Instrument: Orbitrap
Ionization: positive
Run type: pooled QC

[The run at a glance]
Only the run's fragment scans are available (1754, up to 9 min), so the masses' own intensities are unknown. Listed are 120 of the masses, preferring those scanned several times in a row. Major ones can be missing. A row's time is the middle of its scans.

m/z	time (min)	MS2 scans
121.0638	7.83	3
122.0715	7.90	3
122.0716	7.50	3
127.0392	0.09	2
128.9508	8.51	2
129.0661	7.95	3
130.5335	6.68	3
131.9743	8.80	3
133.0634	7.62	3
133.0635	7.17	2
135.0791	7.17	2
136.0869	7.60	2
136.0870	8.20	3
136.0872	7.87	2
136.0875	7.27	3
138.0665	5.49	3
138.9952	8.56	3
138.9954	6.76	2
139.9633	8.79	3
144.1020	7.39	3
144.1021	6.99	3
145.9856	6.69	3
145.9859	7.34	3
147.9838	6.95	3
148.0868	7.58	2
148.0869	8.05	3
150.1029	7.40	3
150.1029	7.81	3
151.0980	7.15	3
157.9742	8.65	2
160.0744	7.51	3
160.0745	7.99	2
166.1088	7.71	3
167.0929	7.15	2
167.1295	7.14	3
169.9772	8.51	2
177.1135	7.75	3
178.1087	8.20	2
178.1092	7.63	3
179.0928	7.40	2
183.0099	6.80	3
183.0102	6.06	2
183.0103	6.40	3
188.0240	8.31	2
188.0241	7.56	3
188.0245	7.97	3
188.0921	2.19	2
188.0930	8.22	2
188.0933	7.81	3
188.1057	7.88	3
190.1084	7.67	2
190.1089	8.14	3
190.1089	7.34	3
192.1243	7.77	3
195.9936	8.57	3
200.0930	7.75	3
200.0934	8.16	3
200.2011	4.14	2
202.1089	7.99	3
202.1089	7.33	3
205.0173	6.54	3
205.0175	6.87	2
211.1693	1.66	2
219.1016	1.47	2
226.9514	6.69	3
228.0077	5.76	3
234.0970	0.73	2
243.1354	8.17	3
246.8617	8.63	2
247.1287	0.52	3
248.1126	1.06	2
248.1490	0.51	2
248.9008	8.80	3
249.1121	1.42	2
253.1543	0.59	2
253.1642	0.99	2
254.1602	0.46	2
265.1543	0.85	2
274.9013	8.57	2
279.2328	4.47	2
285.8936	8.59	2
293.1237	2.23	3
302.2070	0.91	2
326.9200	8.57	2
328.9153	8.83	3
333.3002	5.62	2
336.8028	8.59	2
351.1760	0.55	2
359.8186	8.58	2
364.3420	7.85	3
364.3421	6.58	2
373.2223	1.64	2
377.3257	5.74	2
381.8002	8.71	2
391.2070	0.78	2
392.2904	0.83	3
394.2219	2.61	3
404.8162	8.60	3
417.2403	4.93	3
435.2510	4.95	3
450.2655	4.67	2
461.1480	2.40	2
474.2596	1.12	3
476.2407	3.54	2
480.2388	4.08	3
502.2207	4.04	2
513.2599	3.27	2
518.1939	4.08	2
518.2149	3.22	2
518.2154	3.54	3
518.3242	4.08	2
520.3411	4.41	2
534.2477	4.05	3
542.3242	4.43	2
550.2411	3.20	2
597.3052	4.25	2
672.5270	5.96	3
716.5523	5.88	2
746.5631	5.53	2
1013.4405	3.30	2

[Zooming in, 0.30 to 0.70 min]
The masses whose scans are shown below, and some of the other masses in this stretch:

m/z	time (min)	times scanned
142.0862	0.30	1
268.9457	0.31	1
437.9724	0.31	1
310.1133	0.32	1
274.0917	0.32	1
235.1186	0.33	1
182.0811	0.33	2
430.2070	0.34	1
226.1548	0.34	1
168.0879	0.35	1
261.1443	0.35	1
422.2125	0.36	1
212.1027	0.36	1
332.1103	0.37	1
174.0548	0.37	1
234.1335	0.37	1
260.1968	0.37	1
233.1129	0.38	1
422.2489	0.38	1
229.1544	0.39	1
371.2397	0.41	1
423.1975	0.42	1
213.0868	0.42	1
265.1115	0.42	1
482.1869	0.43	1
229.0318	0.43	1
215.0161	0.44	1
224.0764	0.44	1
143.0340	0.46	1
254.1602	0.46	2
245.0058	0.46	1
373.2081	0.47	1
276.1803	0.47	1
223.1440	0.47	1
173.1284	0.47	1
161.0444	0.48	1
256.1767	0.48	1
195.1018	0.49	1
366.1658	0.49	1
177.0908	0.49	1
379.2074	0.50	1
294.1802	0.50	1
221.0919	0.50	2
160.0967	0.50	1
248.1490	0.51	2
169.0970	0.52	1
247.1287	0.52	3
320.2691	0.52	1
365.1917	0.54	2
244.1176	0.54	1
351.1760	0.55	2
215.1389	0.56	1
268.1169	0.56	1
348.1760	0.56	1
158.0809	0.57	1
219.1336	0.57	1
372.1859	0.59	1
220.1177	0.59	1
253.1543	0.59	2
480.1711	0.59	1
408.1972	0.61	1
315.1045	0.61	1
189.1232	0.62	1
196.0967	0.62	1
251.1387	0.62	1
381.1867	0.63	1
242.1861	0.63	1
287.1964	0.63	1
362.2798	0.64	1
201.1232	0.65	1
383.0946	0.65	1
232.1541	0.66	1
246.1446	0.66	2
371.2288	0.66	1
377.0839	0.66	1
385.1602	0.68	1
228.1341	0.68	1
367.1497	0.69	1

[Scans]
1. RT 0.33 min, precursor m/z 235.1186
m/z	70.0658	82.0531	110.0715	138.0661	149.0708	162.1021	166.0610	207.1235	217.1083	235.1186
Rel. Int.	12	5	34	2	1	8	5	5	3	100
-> Neutral formula C11H14N4O2 ([M+H]+); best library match Cyclo(his-pro), SMILES O=C1NC(Cc2cnc[nH]2)C(=O)N2CCCC12.
Annotated peaks:
- 70.0658: C4H8N+
- 110.0715: C5H8N3+
- 138.0661: C6H8N3O+ (loss of C5H7NO)
- 162.1021: C9H12N3+ (loss of C2H3NO2)
- 166.0610: C7H8N3O2+ (loss of C4H7N)
- 207.1235: C10H15N4O+ (loss of CO)
- 217.1083: C11H13N4O+ (loss of H2O)
- 235.1186: precursor

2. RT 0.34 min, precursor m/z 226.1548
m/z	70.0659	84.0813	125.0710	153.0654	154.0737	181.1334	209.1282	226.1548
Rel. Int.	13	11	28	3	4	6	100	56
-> C11H20N3O2+; most likely C11H19N3O2 as [M+H]+. No structure assigned.
Annotated peaks:
- 70.0659: C4H8N+
- 84.0813: C5H10N+
- 125.0710: C6H9N2O+
- 181.1334: C10H17N2O+ (loss of CH3NO)
- 209.1282: C11H17N2O2+ (loss of NH3)
- 226.1548: precursor

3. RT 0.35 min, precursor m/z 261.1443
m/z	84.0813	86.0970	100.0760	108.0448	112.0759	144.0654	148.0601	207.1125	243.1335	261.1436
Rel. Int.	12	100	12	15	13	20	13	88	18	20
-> Composition C11H21N2O5+; not identified further.
Annotated peaks:
- 84.0813: C5H10N+
- 86.0970: C5H12N+
- 100.0760: C5H10NO+
- 108.0448: C6H6NO+
- 112.0759: C6H10NO+
- 144.0654: C6H10NO3+
- 148.0601: C5H10NO4+
- 207.1125: C11H15N2O2+ (loss of 3 H2O)
- 243.1335: C11H19N2O4+ (loss of H2O)
- 261.1436: precursor

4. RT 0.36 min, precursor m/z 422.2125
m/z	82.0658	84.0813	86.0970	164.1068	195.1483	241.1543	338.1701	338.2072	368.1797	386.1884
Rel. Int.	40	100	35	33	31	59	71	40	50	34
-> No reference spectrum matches. Formula: undetermined. By mass alone: 86.0970 C5H12N+, 84.0813 C5H10N+, 82.0658 C5H8N+.

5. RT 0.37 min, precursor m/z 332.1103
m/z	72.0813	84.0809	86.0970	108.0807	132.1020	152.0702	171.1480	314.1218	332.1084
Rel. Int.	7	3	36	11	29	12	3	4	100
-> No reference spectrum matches. Ranked ion formulas (unconfirmed): C15H19NNaO6+, score 0.25; C10H23NO9P+, score 0.22. By mass alone: 108.0807 C7H10N+, 86.0970 C5H12N+, 84.0809 C5H10N+, 72.0813 C4H10N+.

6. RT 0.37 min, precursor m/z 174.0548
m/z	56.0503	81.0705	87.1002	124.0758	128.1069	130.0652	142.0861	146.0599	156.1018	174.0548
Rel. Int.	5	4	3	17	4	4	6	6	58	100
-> Ion formula probably C10H8NO2+.

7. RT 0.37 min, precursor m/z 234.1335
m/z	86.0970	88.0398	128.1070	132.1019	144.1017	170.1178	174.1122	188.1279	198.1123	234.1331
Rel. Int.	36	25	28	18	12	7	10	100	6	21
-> C10H20NO5+; most likely C10H19NO5 as [M+H]+. No structure assigned. Class: Carboxylic acids and derivatives.
Annotated peaks:
- 86.0970: C5H12N+
- 88.0398: C3H6NO2+
- 128.1070: C7H14NO+
- 132.1019: C6H14NO2+
- 144.1017: C7H14NO2+ (loss of C3H6O3)
- 170.1178: C9H16NO2+ (loss of CH2O2 + H2O)
- 174.1122: C8H16NO3+ (loss of C2H4O2)
- 188.1279: C9H18NO3+ (loss of CH2O2)
- 198.1123: C10H16NO3+ (loss of 2 H2O)
- 234.1331: precursor
Chance of each structure for C10H19NO5 [M+H]+:
- CC(C)CC(NCC(O)CC(=O)O)C(=O)O (in silico): 0.16
- CC(C)CC(NCCC(O)C(=O)O)C(=O)O: 0.11
- other: 0.73

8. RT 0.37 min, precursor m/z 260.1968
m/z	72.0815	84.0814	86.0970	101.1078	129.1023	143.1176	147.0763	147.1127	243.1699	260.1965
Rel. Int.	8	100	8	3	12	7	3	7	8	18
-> H-Lys-Leu-OH, C12H25N3O3, [M+H]+, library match (level 2). SMILES C(CN)CCC(N)C(=O)NC(CC(C)C)C(=O)O Could also be Lysyl-Isoleucine (CCC(C)C(NC(=O)C(N)CCCCN)C(=O)O).
Annotated peaks:
- 84.0814: C5H10N+
- 86.0970: C5H12N+
- 101.1078: C5H13N2+
- 129.1023: C6H13N2O+
- 147.0763: C5H11N2O3+
- 147.1127: C6H15N2O2+
- 243.1699: C12H23N2O3+ (loss of NH3)
- 260.1965: precursor

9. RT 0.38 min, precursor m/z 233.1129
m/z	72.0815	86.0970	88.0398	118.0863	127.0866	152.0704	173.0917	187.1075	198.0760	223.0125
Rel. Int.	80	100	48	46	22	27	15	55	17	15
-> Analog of aspartylleucine (CC(C)CC(NC(=O)C(N)CC(=O)O)C(=O)O); mass difference -14.0157, -CH2. 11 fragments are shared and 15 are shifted. So [M+H]+ of C9H16N2O5. The formula is firmer than the structure.
Annotated peaks:
- 72.0815: C4H10N+
- 86.0970: C5H12N+
- 88.0398: C3H6NO2+
- 118.0863: C5H12NO2+
- 127.0866: C6H11N2O+
- 152.0704: C8H10NO2+
- 173.0917: C7H13N2O3+ (loss of C2H4O2)
- 187.1075: C8H15N2O3+ (loss of CH2O2)
- 198.0760: C9H12NO4+ (loss of H2O + NH3)

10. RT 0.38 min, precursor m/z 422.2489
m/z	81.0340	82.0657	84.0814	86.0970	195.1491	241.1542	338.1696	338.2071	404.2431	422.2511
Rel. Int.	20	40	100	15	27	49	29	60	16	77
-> C18H36N3O8+; most likely C18H35N3O8 as [M+H]+. No structure assigned.
Annotated peaks:
- 81.0340: C5H5O+
- 82.0657: C5H8N+
- 84.0814: C5H10N+
- 86.0970: C5H12N+
- 195.1491: C11H19N2O+
- 241.1542: C12H21N2O3+
- 338.2071: C17H28N3O4+
- 422.2511: precursor

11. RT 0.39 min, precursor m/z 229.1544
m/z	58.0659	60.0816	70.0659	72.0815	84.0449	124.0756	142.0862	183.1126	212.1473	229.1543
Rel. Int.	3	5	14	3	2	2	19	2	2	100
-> [M]+ of C11H21N2O3; best candidate, uncertain: Tmap, CC(C(=O)N1CCCC1C(=O)[O-])[N+](C)(C)C.
Annotated peaks:
- 58.0659: C3H8N+
- 60.0816: C3H10N+
- 70.0659: C4H8N+
- 72.0815: C4H10N+
- 84.0449: C4H6NO+
- 124.0756: C7H10NO+
- 142.0862: C7H12NO2+ (loss of C4H9NO)
- 183.1126: C9H15N2O2+ (loss of C2H6O)
- 229.1543: precursor
Chance of each structure for C11H20N2O3 [M]+:
- Tmap, CC(C(=O)N1CCCC1C(=O)[O-])[N+](C)(C)C: 0.68
- other: 0.32

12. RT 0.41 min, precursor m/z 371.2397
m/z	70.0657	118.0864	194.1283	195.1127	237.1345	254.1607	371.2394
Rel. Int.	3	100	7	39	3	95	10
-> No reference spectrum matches. Formula: undetermined. By mass alone: 118.0864 C5H12NO2+.

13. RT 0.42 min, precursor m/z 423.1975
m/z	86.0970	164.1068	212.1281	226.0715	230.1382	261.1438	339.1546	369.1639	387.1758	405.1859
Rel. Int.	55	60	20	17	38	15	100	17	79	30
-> C17H31N2O10+; most likely C17H30N2O10 as [M+H]+. No structure assigned.
Annotated peaks:
- 86.0970: C5H12N+
- 164.1068: C10H14NO+
- 212.1281: C11H18NO3+
- 226.0715: C10H12NO5+
- 230.1382: C11H20NO4+
- 261.1438: C11H21N2O5+
- 339.1546: C16H23N2O6+
- 387.1758: C17H27N2O8+ (loss of 2 H2O)
- 405.1859: C17H29N2O9+ (loss of H2O)
Chance of each structure for C17H30N2O10 [M+H]+:
- CC(C)CC(NCC(=O)C(O)C(O)C(O)CO)C(=O)NC(CCC(=O)O)C(=O)O (in silico): 0.14
- N-Fructosyl isoleucylglutamate, CCC(C)C(NCC1(O)OCC(O)C(O)C1O)C(=O)NC(CCC(=O)O)C(=O)O: 0.05
- CCC(C)C(NCC(=O)C(O)C(O)C(O)CO)C(=O)NC(CCC(=O)O)C(=O)O (in silico): 0.03
- other: 0.78

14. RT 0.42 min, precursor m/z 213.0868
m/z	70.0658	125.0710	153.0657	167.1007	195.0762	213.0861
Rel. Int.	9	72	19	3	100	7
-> Tentatively O=C(O)CC1NC(=O)C2CCCN2C1=O or a related isomer (C9H12N2O4, [M+H]+).
Annotated peaks:
- 70.0658: C4H8N+
- 125.0710: C6H9N2O+ (loss of C3H4O3)
- 153.0657: C7H9N2O2+ (loss of C2H4O2)
- 195.0762: C9H11N2O3+ (loss of H2O)
- 213.0861: precursor

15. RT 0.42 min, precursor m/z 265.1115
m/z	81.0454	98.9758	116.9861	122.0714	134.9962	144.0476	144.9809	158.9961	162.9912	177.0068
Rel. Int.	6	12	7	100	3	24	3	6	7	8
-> Composition C12H17N4OS+; not identified further. Class: Diazines.
Annotated peaks:
- 81.0454: C4H5N2+
- 122.0714: C6H8N3+
- 144.0476: C6H10NOS+

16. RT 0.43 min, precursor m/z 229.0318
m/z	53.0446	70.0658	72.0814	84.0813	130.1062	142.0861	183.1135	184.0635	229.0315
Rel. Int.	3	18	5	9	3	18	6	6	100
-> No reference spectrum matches. Formula: undetermined.

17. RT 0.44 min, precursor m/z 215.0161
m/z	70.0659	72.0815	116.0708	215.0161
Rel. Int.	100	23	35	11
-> Likely inorganic or metal-containing ion. A better scan would help confirm this.

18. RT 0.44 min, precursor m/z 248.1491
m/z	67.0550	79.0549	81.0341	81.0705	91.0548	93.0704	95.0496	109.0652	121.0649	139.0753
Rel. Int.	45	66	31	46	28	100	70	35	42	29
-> C11H22NO5+; most likely C11H18O5 as [M+NH4]+. No structure assigned.
Annotated peaks:
- 67.0550: C5H7+
- 79.0549: C6H7+
- 81.0341: C5H5O+
- 81.0705: C6H9+
- 91.0548: C7H7+
- 93.0704: C7H9+
- 95.0496: C6H7O+
- 109.0652: C7H9O+
- 121.0649: C8H9O+
- 139.0753: C8H11O2+

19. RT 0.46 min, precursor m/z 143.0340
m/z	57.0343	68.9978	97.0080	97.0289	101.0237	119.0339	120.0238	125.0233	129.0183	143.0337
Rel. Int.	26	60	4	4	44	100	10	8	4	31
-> Composition C6H7O4+; not identified further.
Annotated peaks:
- 57.0343: C3H5O+ (loss of C3H2O3)
- 68.9978: C3HO2+ (loss of C3H6O2)
- 101.0237: C4H5O3+ (loss of C2H2O)
- 125.0233: C6H5O3+ (loss of H2O)
- 143.0337: precursor

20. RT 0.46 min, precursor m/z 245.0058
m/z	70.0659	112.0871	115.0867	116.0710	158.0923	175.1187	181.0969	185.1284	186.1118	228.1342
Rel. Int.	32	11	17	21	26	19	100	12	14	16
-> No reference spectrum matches. Formula: undetermined.

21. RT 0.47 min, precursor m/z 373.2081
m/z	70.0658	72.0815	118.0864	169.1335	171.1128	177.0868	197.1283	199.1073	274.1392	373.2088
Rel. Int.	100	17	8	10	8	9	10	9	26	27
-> C16H29N4O6+; most likely C16H28N4O6 as [M+H]+. No structure assigned. Class: Polypeptides.
Annotated peaks:
- 70.0658: C4H8N+
- 72.0815: C4H10N+
- 118.0864: C5H12NO2+
- 169.1335: C9H17N2O+
- 171.1128: C8H15N2O2+
- 177.0868: C6H13N2O4+
- 197.1283: C10H17N2O2+
- 199.1073: C9H15N2O3+
- 274.1392: C11H20N3O5+ (loss of C5H9NO)
- 373.2088: precursor
Chance of each structure for C16H28N4O6 [M+H]+:
- CC(C)C(N)C(=O)N1CCCC1C(=O)NC(C(=O)NCC(=O)O)C(C)O (in silico): 0.15
- other: 0.85

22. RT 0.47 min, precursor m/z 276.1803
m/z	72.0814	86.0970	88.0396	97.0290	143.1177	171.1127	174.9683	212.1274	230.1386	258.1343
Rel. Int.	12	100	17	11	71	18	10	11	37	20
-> Ion formula probably C13H26NO5+. The call may need more than this one scan.
Annotated peaks:
- 97.0290: C5H5O2+
- 212.1274: C11H18NO3+
- 230.1386: C11H20NO4+ (loss of C2H6O)

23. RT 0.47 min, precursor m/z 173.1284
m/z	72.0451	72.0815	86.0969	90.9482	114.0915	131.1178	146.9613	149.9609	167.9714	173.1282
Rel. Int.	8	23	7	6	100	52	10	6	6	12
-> C8H17N2O2+; most likely C8H16N2O2 as [M+H]+. No structure assigned.
Annotated peaks:
- 72.0451: C3H6NO+
- 72.0815: C4H10N+
- 86.0969: C5H12N+ (loss of C3H5NO2)
- 114.0915: C6H12NO+ (loss of C2H5NO)
- 131.1178: C6H15N2O+ (loss of C2H2O)
- 173.1282: precursor

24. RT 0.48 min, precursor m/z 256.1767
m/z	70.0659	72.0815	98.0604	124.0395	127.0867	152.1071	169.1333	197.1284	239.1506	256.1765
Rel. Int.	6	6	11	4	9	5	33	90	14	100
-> C11H22N5O2+; most likely C11H21N5O2 as [M+H]+. No structure assigned.
Annotated peaks:
- 70.0659: C4H8N+
- 72.0815: C4H10N+
- 98.0604: C5H8NO+
- 124.0395: C6H6NO2+
- 127.0867: C6H11N2O+
- 152.1071: C9H14NO+
- 169.1333: C9H17N2O+ (loss of C2H5N3O)
- 197.1284: C10H17N2O2+ (loss of CH5N3)
- 239.1506: C11H19N4O2+ (loss of NH3)
- 256.1765: precursor
Chance of each structure for C11H21N5O2 [M+H]+:
- CC(C)C1NC(=O)C(CCCNC(=N)N)NC1=O (in silico): 0.18
- other: 0.82

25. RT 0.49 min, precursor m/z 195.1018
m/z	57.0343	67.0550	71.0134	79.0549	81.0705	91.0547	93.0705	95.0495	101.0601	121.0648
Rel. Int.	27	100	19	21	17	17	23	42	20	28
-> Comes out with scan 18, and together they fit one molecule, C11H18O5, as [M+NH4]+ there and [M+H-2H2O]+ here. So this ion is probably C11H15O3+.
Annotated peaks:
- 57.0343: C3H5O+
- 67.0550: C5H7+
- 71.0134: C3H3O2+
- 79.0549: C6H7+
- 81.0705: C6H9+
- 91.0547: C7H7+
- 93.0705: C7H9+
- 95.0495: C6H7O+
- 101.0601: C5H9O2+ (loss of C6H6O)
- 121.0648: C8H9O+ (loss of C3H6O2)

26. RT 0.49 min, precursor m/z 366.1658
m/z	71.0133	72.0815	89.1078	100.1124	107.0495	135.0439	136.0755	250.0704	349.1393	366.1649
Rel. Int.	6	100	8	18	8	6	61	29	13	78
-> [M+H]+ of C17H23N3O6; best candidate, uncertain: Cathestatin B, NCCCCNC(=O)C(Cc1ccc(O)cc1)NC(=O)C1OC1C(=O)O.
Annotated peaks:
- 71.0133: C3H3O2+
- 72.0815: C4H10N+
- 89.1078: C4H13N2+
- 100.1124: C6H14N+
- 107.0495: C7H7O+
- 135.0439: C8H7O2+
- 136.0755: C8H10NO+
- 250.0704: C12H12NO5+
- 349.1393: C17H21N2O6+ (loss of NH3)
- 366.1649: precursor
Chance of each structure for C17H23N3O6 [M+H]+:
- Cathestatin B, NCCCCNC(=O)C(Cc1ccc(O)cc1)NC(=O)C1OC1C(=O)O: 0.53
- other: 0.47

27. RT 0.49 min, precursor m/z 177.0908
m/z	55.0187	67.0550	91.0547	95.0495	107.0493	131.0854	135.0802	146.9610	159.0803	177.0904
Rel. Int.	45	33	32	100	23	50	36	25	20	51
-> Composition C11H13O2+; not identified further.
Annotated peaks:
- 55.0187: C3H3O+
- 67.0550: C5H7+
- 91.0547: C7H7+ (loss of C4H6O2)
- 95.0495: C6H7O+ (loss of C5H6O)
- 107.0493: C7H7O+ (loss of C4H6O)
- 131.0854: C10H11+ (loss of CH2O2)
- 135.0802: C9H11O+ (loss of C2H2O)
- 159.0803: C11H11O+ (loss of H2O)
- 177.0904: precursor

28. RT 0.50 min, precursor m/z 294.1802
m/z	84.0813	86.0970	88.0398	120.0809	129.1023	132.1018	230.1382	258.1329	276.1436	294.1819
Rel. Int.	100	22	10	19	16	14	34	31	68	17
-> C15H24N3O3+; most likely C15H23N3O3 as [M+H]+. No structure assigned.
Annotated peaks:
- 84.0813: C5H10N+
- 86.0970: C5H12N+
- 88.0398: C3H6NO2+
- 120.0809: C8H10N+
- 129.1023: C6H13N2O+
- 132.1018: C6H14NO2+
- 294.1819: precursor
Chance of each structure for C15H23N3O3 [M+H]+:
- Lysylphenylalanine, NCCCCC(N)C(=O)NC(Cc1ccccc1)C(=O)O: 0.47
- phenylalanyllysine, NCCCCC(NC(=O)C(N)Cc1ccccc1)C(=O)O: 0.06
- other: 0.47

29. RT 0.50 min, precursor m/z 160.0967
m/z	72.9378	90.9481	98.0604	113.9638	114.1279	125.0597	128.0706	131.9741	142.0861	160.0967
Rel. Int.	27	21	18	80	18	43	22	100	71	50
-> Ion formula probably C7H14NO3+.

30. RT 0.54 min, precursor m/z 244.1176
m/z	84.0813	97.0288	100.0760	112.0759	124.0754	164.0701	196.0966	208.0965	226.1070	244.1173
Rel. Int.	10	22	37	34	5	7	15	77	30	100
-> Composition C11H18NO5+; not identified further.
Annotated peaks:
- 84.0813: C5H10N+
- 97.0288: C5H5O2+
- 100.0760: C5H10NO+
- 112.0759: C6H10NO+
- 124.0754: C7H10NO+
- 164.0701: C9H10NO2+
- 196.0966: C10H14NO3+ (loss of CH4O2)
- 208.0965: C11H14NO3+ (loss of 2 H2O)
- 226.1070: C11H16NO4+ (loss of H2O)
- 244.1173: precursor
Chance of each structure for C11H19NO6 [M+H-H2O]+:
- O=C1CCCCN1CC1(O)OC(CO)C(O)C1O (in silico): 0.09
- O=C1CCCCN1CC1(O)OCC(O)C(O)C1O (in silico): 0.04
- other: 0.87

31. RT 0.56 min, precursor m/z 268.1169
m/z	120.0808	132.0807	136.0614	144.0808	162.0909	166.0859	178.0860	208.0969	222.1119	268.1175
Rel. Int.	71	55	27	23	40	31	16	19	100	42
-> C13H18NO5+; most likely C13H17NO5 as [M+H]+. No structure assigned.
Annotated peaks:
- 120.0808: C8H10N+
- 132.0807: C9H10N+
- 136.0614: C4H10NO4+
- 144.0808: C10H10N+
- 162.0909: C10H12NO+
- 166.0859: C9H12NO2+
- 178.0860: C10H12NO2+ (loss of C3H6O3)
- 208.0969: C11H14NO3+ (loss of C2H4O2)
- 222.1119: C12H16NO3+ (loss of CH2O2)
- 268.1175: precursor

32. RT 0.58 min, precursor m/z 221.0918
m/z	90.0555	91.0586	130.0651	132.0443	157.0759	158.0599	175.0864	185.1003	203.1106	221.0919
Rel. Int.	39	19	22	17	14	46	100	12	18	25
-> C11H13N2O3+; most likely C11H12N2O3 as [M+H]+. No structure assigned.
Annotated peaks:
- 90.0555: C3H8NO2+
- 130.0651: C9H8N+ (loss of C2H5NO3)
- 132.0443: C8H6NO+ (loss of C3H7NO2)
- 157.0759: C10H9N2+ (loss of CH2O2 + H2O)
- 158.0599: C10H8NO+ (loss of CH5NO2)
- 175.0864: C10H11N2O+ (loss of CH2O2)
- 221.0919: precursor
Chance of each structure for C11H12N2O3 [M+H]+:
- Oxindolylalanine, NC(CC1C(=O)Nc2ccccc21)C(=O)O: 0.48
- 2-amino-3-(3-hydroxyindol-3-yl)propanoic acid, NC(CC1(O)C=Nc2ccccc21)C(=O)O: 0.04
- 2-(3-amino-2-oxo-3,4-dihydro-1H-quinolin-4-yl)acetic acid, NC1C(=O)Nc2ccccc2C1CC(=O)O: 0.04
- other: 0.44

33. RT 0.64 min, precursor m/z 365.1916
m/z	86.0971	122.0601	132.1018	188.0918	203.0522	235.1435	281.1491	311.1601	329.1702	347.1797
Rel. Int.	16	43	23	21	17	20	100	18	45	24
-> C15H29N2O8+; most likely C15H28N2O8 as [M+H]+. No structure assigned. Class: Carboxylic acids and derivatives.
Annotated peaks:
- 86.0971: C5H12N+
- 122.0601: C7H8NO+
- 132.1018: C6H14NO2+
- 188.0918: C8H14NO4+
- 203.0522: C3H11N2O8+
- 235.1435: C13H19N2O2+
- 281.1491: C14H21N2O4+
- 311.1601: C15H23N2O5+ (loss of 3 H2O)
- 329.1702: C15H25N2O6+ (loss of 2 H2O)

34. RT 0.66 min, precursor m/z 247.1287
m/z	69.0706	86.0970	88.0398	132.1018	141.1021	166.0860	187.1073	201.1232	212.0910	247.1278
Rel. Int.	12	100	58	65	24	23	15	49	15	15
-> C10H19N2O5+; most likely C10H18N2O5 as [M+H]+. No structure assigned.
Annotated peaks:
- 69.0706: C5H9+
- 86.0970: C5H12N+
- 88.0398: C3H6NO2+
- 132.1018: C6H14NO2+
- 141.1021: C7H13N2O+
- 166.0860: C9H12NO2+
- 187.1073: C8H15N2O3+ (loss of C2H4O2)
- 201.1232: C9H17N2O3+ (loss of CH2O2)
- 212.0910: C10H14NO4+ (loss of H2O + NH3)
- 247.1278: precursor
Chance of each structure for C10H18N2O5 [M+H]+:
- beta-Aspartylleucine, CC(C)CC(NC(=O)CC(N)C(=O)O)C(=O)O: 0.43
- Asp-Ile, CCC(C)C(NC(=O)C(N)CC(=O)O)C(=O)O: 0.03
- other: 0.54

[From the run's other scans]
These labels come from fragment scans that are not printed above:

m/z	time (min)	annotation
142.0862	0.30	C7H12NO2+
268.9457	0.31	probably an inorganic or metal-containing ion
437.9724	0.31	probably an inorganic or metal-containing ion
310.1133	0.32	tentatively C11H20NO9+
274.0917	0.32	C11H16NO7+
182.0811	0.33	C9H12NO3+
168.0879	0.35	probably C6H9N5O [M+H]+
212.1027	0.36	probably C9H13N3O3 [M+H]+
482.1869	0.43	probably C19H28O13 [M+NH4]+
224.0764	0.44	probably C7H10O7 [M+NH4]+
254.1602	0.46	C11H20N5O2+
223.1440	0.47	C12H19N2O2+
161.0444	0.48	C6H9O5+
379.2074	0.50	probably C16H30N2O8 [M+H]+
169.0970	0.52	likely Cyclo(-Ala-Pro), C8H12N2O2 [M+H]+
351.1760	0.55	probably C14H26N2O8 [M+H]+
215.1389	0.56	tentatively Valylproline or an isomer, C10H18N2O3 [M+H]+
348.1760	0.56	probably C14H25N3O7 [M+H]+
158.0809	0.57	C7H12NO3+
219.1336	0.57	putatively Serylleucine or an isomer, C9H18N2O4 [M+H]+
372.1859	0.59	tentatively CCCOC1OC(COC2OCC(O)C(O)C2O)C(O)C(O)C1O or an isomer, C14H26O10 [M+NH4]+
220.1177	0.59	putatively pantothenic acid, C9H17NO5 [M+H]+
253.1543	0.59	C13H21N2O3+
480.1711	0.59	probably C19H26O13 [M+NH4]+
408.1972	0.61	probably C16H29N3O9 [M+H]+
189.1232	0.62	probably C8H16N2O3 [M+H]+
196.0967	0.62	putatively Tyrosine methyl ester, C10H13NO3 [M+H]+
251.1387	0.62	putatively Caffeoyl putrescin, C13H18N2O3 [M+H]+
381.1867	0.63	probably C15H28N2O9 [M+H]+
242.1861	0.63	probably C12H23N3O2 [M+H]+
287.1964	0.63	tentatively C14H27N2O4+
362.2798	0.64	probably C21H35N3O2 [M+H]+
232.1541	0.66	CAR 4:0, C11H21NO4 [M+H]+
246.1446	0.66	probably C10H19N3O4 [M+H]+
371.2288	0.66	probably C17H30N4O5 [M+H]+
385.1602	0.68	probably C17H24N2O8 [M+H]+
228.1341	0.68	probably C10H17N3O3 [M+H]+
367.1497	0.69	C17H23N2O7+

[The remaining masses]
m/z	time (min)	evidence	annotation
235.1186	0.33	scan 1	putatively Cyclo(his-pro), C11H14N4O2 [M+H]+
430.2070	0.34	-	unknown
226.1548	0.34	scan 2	probably C11H19N3O2 [M+H]+
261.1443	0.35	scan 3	C11H21N2O5+
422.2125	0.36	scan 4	unknown
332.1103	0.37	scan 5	unknown
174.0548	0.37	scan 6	tentatively C10H8NO2+
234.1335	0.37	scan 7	probably C10H19NO5 [M+H]+
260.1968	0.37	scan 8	putatively H-Lys-Leu-OH or an isomer, C12H25N3O3 [M+H]+
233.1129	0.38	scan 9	probably C9H16N2O5 [M+H]+
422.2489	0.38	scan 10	probably C18H35N3O8 [M+H]+
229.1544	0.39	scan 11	tentatively Tmap, C11H21N2O3 [M]+
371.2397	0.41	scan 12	unknown
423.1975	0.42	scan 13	probably C17H30N2O10 [M+H]+
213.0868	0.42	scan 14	tentatively O=C(O)CC1NC(=O)C2CCCN2C1=O or an isomer, C9H12N2O4 [M+H]+
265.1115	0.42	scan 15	C12H17N4OS+
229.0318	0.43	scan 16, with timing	probably [M+Na]+ of the molecule that gives 224.0764 (C7H10O7)
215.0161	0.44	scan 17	probably an inorganic or metal-containing ion
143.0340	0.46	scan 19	C6H7O4+
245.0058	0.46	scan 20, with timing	probably [M+K]+ of the molecule that gives 224.0764 (C7H10O7)
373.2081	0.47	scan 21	probably C16H28N4O6 [M+H]+
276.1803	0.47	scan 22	tentatively C13H26NO5+
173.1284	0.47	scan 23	probably C8H16N2O2 [M+H]+
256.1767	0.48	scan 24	probably C11H21N5O2 [M+H]+
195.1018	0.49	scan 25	probably C11H14O3 [M+H]+
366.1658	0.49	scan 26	tentatively Cathestatin B, C17H23N3O6 [M+H]+
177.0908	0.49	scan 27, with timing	probably [M+H-H2O]+ of the molecule that gives 195.1018 (C11H14O3)
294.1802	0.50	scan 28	probably C15H23N3O3 [M+H]+
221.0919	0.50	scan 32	probably C11H12N2O3 [M+H]+
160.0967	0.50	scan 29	tentatively C7H14NO3+
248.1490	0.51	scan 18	probably C11H18O5 [M+NH4]+
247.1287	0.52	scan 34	probably C10H18N2O5 [M+H]+
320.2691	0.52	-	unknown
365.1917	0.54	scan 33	probably C15H28N2O8 [M+H]+
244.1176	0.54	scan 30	C11H18NO5+
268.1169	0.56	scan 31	probably C13H17NO5 [M+H]+
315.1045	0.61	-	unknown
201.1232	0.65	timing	probably [M+H-H2O]+ of the molecule that gives 219.1336 (putatively Serylleucine or an isomer)
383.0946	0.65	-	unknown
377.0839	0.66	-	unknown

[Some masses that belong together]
- At 0.44 min, 3 masses probably come from one molecule, C7H10O7: 224.0764 [M+NH4]+, 229.0318 [M+Na]+ and 245.0058 [M+K]+.
- At 0.49 min, 2 masses probably come from one molecule, C11H14O3: 195.1018 [M+H]+ and 177.0908 [M+H-H2O]+.
- At 0.57 min, 2 masses probably come from one molecule, putatively Serylleucine or an isomer (C9H18N2O4): 219.1336 [M+H]+ and 201.1232 [M+H-H2O]+.